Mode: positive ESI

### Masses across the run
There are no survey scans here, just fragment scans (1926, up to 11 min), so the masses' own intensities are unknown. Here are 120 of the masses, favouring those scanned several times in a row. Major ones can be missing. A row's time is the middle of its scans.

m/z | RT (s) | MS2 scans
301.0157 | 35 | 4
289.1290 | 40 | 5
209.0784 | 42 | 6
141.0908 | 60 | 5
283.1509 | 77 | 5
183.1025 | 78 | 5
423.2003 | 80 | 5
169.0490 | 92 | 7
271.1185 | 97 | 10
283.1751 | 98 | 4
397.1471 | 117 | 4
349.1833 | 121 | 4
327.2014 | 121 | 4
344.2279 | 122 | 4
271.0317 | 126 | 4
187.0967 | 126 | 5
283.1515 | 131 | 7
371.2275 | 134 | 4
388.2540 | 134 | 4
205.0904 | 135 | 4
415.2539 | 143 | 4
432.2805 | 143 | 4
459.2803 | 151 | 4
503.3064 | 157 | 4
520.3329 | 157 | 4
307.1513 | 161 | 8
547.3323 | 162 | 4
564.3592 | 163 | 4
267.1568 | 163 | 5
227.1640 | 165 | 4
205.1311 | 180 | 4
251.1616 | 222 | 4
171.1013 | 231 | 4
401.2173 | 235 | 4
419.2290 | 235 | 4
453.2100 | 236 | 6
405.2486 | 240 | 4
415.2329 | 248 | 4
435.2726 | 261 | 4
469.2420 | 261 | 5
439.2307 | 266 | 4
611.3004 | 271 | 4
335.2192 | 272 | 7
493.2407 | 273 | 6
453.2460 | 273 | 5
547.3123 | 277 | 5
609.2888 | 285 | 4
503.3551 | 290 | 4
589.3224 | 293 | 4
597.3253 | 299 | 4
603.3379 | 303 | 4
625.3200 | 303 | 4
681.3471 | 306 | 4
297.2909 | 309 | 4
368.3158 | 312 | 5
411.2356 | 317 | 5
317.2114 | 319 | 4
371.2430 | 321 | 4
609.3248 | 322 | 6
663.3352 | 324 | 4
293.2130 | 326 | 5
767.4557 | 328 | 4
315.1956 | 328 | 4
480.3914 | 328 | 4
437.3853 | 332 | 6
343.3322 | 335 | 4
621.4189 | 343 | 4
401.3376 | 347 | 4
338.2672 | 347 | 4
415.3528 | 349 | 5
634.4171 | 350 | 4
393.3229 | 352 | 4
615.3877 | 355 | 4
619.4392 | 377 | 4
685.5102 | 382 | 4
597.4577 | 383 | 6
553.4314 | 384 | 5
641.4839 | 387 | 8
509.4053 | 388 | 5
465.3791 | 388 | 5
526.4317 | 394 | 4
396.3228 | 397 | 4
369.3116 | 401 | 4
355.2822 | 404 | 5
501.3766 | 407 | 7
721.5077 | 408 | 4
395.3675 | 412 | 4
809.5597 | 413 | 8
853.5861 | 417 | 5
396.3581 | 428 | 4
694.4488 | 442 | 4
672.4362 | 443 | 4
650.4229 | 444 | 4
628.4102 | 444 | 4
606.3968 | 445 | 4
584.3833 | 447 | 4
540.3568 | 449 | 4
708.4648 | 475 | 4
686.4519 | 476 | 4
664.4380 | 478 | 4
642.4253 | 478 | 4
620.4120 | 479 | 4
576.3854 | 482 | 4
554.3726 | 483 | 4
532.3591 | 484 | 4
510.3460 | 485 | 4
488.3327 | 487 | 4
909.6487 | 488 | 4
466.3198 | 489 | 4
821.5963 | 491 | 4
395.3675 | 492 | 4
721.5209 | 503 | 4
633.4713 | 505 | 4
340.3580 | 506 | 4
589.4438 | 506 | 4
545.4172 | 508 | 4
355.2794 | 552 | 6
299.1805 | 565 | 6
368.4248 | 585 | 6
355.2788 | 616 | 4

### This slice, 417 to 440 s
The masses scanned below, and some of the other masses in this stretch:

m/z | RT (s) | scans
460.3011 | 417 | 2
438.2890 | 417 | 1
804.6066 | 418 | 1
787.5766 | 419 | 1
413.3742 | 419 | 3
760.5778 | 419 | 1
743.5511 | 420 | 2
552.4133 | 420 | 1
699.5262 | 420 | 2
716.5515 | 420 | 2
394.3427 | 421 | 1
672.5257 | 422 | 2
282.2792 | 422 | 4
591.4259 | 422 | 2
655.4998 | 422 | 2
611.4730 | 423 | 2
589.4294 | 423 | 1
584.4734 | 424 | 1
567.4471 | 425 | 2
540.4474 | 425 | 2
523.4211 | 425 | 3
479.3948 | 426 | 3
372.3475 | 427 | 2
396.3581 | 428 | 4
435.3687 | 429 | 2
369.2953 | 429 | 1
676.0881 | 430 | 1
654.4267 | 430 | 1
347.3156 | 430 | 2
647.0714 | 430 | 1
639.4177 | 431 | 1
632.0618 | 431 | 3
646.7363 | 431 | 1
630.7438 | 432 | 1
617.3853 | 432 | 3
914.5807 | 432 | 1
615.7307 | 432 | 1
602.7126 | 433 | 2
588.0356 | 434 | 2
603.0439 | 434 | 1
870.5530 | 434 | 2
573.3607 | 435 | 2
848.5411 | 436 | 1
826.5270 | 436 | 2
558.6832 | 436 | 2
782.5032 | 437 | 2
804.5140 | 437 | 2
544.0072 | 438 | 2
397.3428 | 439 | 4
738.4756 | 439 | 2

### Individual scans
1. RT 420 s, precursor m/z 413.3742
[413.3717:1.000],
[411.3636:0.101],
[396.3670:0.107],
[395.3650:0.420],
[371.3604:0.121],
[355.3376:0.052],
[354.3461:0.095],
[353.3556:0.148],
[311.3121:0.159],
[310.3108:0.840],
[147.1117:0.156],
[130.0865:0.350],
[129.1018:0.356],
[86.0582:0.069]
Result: Small ions: 147.1117 C6H15N2O2+, 130.0865 C6H12NO2+, 129.1018 C6H13N2O+.

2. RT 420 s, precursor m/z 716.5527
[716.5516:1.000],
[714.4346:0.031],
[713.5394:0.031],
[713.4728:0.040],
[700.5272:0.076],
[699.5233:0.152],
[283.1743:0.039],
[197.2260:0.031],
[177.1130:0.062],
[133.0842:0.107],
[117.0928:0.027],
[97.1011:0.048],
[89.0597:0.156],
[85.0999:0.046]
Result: Tentative composition C36H78NO12+. This scan alone may not settle the call.

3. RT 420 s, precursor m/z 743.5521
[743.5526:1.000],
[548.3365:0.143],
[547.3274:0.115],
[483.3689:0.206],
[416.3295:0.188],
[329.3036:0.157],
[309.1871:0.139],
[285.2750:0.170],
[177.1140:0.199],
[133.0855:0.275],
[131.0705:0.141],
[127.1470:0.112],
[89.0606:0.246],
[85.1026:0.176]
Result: Tentative composition C38H79O13+. This scan alone may not settle the call.

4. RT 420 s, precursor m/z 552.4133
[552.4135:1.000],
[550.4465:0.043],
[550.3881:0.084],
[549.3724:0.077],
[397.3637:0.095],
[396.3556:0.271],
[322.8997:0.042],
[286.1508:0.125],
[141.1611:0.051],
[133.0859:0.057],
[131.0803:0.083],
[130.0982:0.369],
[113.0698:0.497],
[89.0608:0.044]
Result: Small ions: 133.0859 C6H13O3+.

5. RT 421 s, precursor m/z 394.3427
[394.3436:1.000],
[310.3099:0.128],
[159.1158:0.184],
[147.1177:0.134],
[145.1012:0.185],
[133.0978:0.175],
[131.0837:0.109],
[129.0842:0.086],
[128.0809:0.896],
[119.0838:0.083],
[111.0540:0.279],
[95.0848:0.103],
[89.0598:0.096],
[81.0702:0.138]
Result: Small ions: 159.1158 C12H15+, 145.1012 C11H13+, 128.0809 C5H10N3O+, 95.0848 C7H11+, 89.0598 C4H9O2+, 81.0702 C6H9+.

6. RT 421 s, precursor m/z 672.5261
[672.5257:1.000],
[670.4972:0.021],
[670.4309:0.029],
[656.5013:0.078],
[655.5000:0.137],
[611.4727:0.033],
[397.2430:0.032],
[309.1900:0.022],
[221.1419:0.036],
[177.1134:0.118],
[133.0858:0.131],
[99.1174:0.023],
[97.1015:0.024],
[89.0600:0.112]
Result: Tentative composition C34H74NO11+. This scan alone may not settle the call.
Fragment ions: 672.5257 C34H74NO11+ precursor | 655.5000 C34H71O11+ (loss of NH3) | 611.4727 C32H67O10+ (loss of C2H7NO) | 309.1900 C14H29O7+ | 177.1134 C11H15NO+• | 133.0858 C6H13O3+ | 99.1174 C7H15+ | 97.1015 C7H13+ | 89.0600 C4H9O2+

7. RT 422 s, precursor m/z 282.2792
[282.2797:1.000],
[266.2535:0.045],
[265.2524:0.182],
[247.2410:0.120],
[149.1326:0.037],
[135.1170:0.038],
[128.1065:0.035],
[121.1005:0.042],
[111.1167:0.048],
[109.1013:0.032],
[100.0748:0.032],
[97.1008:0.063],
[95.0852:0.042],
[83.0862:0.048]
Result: A weak lead: FA 18:1 amide, C18H35NO, [M+H]+.
Fragment ions: 282.2797 C18H36NO+ precursor | 265.2524 C18H33O+ (loss of NH3) | 247.2410 C18H31+ (loss of H2O + NH3) | 149.1326 C11H17+ | 135.1170 C10H15+ | 128.1065 C7H14NO+ | 121.1005 C9H13+ | 111.1167 C8H15+ | 109.1013 C8H13+ | 100.0748 C5H10NO+ | 97.1008 C7H13+ | 95.0852 C7H11+ | 83.0862 C6H11+

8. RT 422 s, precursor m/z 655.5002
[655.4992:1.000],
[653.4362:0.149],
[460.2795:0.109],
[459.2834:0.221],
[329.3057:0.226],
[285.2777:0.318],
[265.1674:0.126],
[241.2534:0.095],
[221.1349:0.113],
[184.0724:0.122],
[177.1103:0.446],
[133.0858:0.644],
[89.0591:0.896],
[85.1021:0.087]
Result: Tentative composition C34H71O11+. Likely class: Organooxygen compounds. This scan alone may not settle the call.
Fragment ions: 655.4992 C34H71O11+ precursor | 329.3057 C20H41O3+ | 285.2777 C18H37O2+ | 133.0858 C6H13O3+ | 89.0591 C4H9O2+
Ranked candidates for C34H70O11 [M+H]+: CCCCCCCCCCCCCCOCCOCCOCCOCCOCCOCCOCCOCCOCCOCCO (27%) | other (73%)

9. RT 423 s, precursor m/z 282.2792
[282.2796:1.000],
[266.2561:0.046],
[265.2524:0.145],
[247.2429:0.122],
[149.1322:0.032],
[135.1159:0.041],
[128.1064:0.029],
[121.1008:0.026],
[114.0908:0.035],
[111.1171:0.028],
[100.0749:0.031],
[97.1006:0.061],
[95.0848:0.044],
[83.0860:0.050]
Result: A weak lead: FA 18:1 amide, C18H35NO, [M+H]+.
Fragment ions: 282.2796 C18H36NO+ precursor | 265.2524 C18H33O+ (loss of NH3) | 149.1322 C11H17+ | 135.1159 C10H15+ | 128.1064 C7H14NO+ | 121.1008 C9H13+ | 114.0908 C6H12NO+ | 111.1171 C8H15+ | 100.0749 C5H10NO+ | 97.1006 C7H13+ | 95.0848 C7H11+ | 83.0860 C6H11+

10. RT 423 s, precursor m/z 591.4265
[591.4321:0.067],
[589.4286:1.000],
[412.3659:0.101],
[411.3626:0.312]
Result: Likely formula C35H58O7 ([M+H]+, ion C35H59O7+). Some main peaks are unassigned, so the spectrum may be mixed.

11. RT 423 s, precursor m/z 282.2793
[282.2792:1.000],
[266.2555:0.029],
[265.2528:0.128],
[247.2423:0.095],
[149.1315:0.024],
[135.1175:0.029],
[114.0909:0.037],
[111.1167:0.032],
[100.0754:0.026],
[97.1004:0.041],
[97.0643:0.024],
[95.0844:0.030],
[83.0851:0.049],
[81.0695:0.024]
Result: A weak lead: FA 18:1 amide, C18H35NO, [M+H]+.
Fragment ions: 282.2792 C18H36NO+ precursor | 265.2528 C18H33O+ (loss of NH3) | 247.2423 C18H31+ (loss of H2O + NH3) | 149.1315 C11H17+ | 114.0909 C6H12NO+ | 111.1167 C8H15+ | 100.0754 C5H10NO+ | 97.1004 C7H13+ | 97.0643 C6H9O+ | 95.0844 C7H11+ | 83.0851 C6H11+ | 81.0695 C6H9+

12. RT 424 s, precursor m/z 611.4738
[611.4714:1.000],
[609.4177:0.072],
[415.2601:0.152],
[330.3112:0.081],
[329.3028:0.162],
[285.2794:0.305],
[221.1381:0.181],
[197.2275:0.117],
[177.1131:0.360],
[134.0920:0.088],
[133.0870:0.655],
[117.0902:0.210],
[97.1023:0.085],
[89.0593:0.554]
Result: Tentative composition C32H67O10+. This scan alone may not settle the call.

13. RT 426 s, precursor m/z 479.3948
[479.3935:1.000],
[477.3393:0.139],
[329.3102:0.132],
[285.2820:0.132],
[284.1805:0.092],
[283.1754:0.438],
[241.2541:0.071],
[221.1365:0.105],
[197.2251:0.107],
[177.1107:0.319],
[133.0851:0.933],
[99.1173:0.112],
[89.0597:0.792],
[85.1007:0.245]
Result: Likely formula C26H54O7 ([M+H]+, ion C26H55O7+). This scan alone may not settle the call.
Fragment ions: 479.3935 C26H55O7+ precursor | 283.1754 C12H27O7+ | 197.2251 C14H29+ | 99.1173 C7H15+ | 85.1007 C6H13+
Ranked candidates for C26H54O7 [M+H]+: 3,6,9,12,15,18-Hexaoxadotriacontan-1-ol, CCCCCCCCCCCCCCOCCOCCOCCOCCOCCOCCO (18%) | CCCCCCCCCCOCCOCCOCCOCCOCCOCCCCCCO (3%) | other (79%)

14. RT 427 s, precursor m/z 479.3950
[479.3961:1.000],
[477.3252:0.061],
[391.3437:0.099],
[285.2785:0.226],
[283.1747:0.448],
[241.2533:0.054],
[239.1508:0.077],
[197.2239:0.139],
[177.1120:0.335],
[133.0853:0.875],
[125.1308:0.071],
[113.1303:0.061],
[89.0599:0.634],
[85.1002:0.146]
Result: Tentative formulas, best first: C26H55O7+ 0.54. If right, neutral C26H54O7, [M+H]+. Assuming C26H55O7+: assigned ions: 285.2785 C18H37O2+, 283.1747 C12H27O7+, 85.1002 C6H13+.

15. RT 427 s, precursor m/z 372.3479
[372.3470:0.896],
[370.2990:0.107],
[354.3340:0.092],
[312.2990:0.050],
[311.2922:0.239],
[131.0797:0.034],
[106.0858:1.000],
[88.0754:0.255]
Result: [M+H]+ of C22H45NO3; probably N,N-bis(2-hydroxyethyl)octadecanamide, CCCCCCCCCCCCCCCCCC(=O)N(CCO)CCO or a near isomer.
Fragment ions: 372.3470 C22H46NO3+ precursor | 311.2922 C20H39O2+ (loss of C2H7NO) | 106.0858 C4H12NO2+ | 88.0754 C4H10NO+

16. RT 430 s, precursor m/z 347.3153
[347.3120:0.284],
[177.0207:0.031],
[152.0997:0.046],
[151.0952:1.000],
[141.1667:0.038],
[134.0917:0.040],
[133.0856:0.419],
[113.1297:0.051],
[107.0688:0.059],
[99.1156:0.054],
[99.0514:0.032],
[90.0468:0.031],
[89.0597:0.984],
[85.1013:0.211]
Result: Likely formula C20H42O4 ([M+H]+, ion C20H43O4+). This scan alone may not settle the call.
Fragment ions: 347.3120 C20H43O4+ precursor | 151.0952 C6H15O4+ | 99.1156 C7H15+ | 85.1013 C6H13+
Ranked candidates for C20H42O4 [M+H]+: 2-[2-(2-tetradecoxyethoxy)ethoxy]ethanol, CCCCCCCCCCCCCCOCCOCCOCCO (34%) | 2-[2-(2-tetradecan-5-yloxyethoxy)ethoxy]ethanol, CCCCCCCCCC(CCCC)OCCOCCOCCO (3%) | other (63%)

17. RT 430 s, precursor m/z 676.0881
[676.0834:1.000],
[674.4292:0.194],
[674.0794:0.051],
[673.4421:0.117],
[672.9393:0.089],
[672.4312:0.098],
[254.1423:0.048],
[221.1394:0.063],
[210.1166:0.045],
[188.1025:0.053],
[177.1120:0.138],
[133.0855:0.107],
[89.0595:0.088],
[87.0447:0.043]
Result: Small ions: 133.0855 C6H13O3+, 89.0595 C4H9O2+.

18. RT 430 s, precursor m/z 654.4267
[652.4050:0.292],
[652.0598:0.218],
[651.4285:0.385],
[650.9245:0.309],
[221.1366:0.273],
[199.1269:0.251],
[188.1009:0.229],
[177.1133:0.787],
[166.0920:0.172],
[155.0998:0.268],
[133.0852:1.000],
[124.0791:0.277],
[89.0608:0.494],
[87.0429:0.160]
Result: Unknown.

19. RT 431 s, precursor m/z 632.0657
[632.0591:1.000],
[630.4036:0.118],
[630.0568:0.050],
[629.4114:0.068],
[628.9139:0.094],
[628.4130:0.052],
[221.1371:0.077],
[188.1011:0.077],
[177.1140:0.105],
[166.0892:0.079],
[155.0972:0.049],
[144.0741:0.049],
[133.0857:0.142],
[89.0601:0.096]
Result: Small ions: 133.0857 C6H13O3+, 89.0601 C4H9O2+.

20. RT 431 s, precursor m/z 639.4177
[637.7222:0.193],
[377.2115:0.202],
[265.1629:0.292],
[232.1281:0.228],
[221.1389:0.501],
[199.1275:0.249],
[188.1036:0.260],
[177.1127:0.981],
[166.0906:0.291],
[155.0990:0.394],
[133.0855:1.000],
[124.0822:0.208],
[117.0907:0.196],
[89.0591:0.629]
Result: Small ions: 133.0855 C6H13O3+, 117.0907 C6H13O2+, 89.0591 C4H9O2+.

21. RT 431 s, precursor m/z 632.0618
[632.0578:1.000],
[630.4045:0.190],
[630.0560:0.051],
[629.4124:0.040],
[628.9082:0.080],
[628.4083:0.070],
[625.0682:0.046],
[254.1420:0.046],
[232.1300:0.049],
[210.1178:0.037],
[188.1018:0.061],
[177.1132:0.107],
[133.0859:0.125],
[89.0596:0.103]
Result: Small ions: 133.0859 C6H13O3+, 89.0596 C4H9O2+.

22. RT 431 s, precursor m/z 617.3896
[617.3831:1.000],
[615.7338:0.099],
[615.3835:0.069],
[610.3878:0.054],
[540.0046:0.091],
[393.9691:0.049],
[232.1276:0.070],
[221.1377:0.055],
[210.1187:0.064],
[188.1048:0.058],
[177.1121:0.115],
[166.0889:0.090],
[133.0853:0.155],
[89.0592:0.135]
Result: Small ions: 89.0592 C4H9O2+.

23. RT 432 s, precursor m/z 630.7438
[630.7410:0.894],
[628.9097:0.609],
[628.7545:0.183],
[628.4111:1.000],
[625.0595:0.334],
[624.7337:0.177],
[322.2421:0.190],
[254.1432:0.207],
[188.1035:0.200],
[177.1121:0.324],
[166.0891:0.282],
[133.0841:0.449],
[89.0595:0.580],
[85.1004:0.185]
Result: Small ions: 89.0595 C4H9O2+, 85.1004 C6H13+.

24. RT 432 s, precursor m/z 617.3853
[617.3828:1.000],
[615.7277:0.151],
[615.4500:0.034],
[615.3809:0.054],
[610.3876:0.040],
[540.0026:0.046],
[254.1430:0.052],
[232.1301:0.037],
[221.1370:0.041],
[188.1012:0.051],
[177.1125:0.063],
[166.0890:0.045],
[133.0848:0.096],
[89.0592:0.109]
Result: Small ions: 89.0592 C4H9O2+.

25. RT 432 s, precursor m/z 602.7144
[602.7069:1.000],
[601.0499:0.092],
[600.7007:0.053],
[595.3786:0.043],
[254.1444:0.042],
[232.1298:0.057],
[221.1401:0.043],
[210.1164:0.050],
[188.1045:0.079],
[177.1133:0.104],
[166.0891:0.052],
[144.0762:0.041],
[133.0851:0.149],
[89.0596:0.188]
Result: Small ions: 144.0762 C5H10N3O2+, 89.0596 C4H9O2+.

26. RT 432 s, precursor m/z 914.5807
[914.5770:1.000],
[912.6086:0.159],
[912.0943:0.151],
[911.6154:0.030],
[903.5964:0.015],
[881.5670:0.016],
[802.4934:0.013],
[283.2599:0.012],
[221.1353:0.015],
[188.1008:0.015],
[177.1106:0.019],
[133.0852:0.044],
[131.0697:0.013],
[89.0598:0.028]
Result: Small ions: 89.0598 C4H9O2+.

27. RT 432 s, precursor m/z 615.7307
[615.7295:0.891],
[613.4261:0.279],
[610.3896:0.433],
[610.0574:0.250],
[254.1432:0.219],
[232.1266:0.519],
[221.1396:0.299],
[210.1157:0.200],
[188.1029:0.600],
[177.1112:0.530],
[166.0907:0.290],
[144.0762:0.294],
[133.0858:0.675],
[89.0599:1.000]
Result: Small ions: 144.0762 C5H10N3O2+, 133.0858 C6H13O3+, 89.0599 C4H9O2+.

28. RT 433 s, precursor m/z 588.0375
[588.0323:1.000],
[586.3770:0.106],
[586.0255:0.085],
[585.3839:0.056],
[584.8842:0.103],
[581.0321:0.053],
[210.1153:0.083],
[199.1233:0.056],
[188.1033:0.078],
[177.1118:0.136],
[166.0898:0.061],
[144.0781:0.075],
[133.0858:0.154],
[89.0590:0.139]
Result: Small ions: 133.0858 C6H13O3+, 89.0590 C4H9O2+.

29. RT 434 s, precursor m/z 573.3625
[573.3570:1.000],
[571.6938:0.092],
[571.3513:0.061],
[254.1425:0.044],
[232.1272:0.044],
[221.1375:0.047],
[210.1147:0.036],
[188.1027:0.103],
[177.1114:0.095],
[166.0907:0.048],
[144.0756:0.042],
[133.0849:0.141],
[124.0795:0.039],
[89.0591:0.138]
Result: Small ions: 144.0756 C5H10N3O2+, 89.0591 C4H9O2+.

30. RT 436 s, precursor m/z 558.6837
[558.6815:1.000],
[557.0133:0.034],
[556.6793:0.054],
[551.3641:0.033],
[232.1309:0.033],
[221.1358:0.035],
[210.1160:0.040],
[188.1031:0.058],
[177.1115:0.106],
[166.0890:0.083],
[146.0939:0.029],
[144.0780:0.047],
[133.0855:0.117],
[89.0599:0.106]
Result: Small ions: 133.0855 C6H13O3+, 89.0599 C4H9O2+.

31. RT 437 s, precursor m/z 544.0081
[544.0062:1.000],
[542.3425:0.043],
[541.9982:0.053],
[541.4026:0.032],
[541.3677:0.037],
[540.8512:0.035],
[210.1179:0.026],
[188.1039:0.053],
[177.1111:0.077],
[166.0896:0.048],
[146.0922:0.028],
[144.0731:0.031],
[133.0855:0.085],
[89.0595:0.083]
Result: Small ions: 146.0922 C5H12N3O2+, 133.0855 C6H13O3+, 89.0595 C4H9O2+.

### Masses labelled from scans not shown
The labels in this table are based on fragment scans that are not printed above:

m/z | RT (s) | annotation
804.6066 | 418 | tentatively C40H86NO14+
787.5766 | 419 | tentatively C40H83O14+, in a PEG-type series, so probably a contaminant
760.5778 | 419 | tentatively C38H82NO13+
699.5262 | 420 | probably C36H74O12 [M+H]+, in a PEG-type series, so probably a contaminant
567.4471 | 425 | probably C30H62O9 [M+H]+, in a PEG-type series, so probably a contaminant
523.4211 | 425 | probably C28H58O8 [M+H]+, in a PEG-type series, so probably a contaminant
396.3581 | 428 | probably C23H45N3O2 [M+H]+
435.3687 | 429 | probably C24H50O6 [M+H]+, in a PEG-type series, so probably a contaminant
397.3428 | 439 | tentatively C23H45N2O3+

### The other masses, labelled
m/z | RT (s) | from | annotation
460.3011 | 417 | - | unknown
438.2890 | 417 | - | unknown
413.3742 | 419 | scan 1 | unknown
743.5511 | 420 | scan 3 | tentatively C38H79O13+, in a PEG-type series, so probably a contaminant
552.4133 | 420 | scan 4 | unknown
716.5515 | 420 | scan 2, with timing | probably [M+NH4]+ of the molecule that gives 699.5262 (C36H74O12), in a PEG-type series, so probably a contaminant
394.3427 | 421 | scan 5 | unknown
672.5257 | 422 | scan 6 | tentatively C34H74NO11+
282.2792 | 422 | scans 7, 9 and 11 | tentatively FA 18:1 amide, C18H35NO [M+H]+, usually a lab contaminant
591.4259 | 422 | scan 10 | probably C35H58O7 [M+H]+ (the spectrum may be mixed)
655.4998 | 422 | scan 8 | tentatively C34H71O11+, in a PEG-type series, so probably a contaminant
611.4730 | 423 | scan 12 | tentatively C32H67O10+, in a PEG-type series, so probably a contaminant
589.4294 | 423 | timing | probably [M+Na]+ of the molecule that gives 567.4471 (C30H62O9), in a PEG-type series, so probably a contaminant
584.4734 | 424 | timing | probably [M+NH4]+ of the molecule that gives 567.4471 (C30H62O9), in a PEG-type series, so probably a contaminant
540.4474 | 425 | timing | probably [M+NH4]+ of the molecule that gives 523.4211 (C28H58O8), in a PEG-type series, so probably a contaminant
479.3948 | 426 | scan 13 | probably C26H54O7 [M+H]+, in a PEG-type series, so probably a contaminant
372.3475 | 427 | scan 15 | likely N,N-bis(2-hydroxyethyl)octadecanamide or an isomer, C22H45NO3 [M+H]+, usually a lab contaminant
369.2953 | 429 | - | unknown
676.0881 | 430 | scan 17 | unknown
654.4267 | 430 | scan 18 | unknown
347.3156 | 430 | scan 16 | probably C20H42O4 [M+H]+
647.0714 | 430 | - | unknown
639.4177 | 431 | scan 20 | unknown
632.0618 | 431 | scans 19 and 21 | unknown
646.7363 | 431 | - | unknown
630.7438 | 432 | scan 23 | unknown
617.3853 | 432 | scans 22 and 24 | unknown
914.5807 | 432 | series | likely an ethoxylated polymer, one of a series with steps of C2H4O
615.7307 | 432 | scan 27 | unknown
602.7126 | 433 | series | likely an ethoxylated polymer, one of a series with steps of C2H4O
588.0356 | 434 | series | likely an ethoxylated polymer, one of a series with steps of C2H4O
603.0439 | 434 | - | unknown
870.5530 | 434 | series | likely an ethoxylated polymer, one of a series with steps of C2H4O
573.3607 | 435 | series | likely an ethoxylated polymer, one of a series with steps of C2H4O
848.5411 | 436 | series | likely an ethoxylated polymer, one of a series with steps of C2H4O
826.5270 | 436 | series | likely an ethoxylated polymer, one of a series with steps of C2H4O
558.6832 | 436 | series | likely an ethoxylated polymer, one of a series with steps of C2H4O
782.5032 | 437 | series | likely an ethoxylated polymer, one of a series with steps of C2H4O
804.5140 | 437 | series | likely an ethoxylated polymer, one of a series with steps of C2H4O
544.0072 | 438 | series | likely an ethoxylated polymer, one of a series with steps of C2H4O
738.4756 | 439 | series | likely an ethoxylated polymer, one of a series with steps of C2H4O

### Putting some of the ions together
- At 420 s, 2 masses probably come from one molecule, C36H74O12, in a PEG-type series, so probably a contaminant: 699.5262 [M+H]+ and 716.5515 [M+NH4]+.
- At 425 s, 3 masses probably come from one molecule, C30H62O9, in a PEG-type series, so probably a contaminant: 567.4471 [M+H]+, 589.4294 [M+Na]+ and 584.4734 [M+NH4]+.
- At 425 s, 2 masses probably come from one molecule, C28H58O8, in a PEG-type series, so probably a contaminant: 523.4211 [M+H]+ and 540.4474 [M+NH4]+.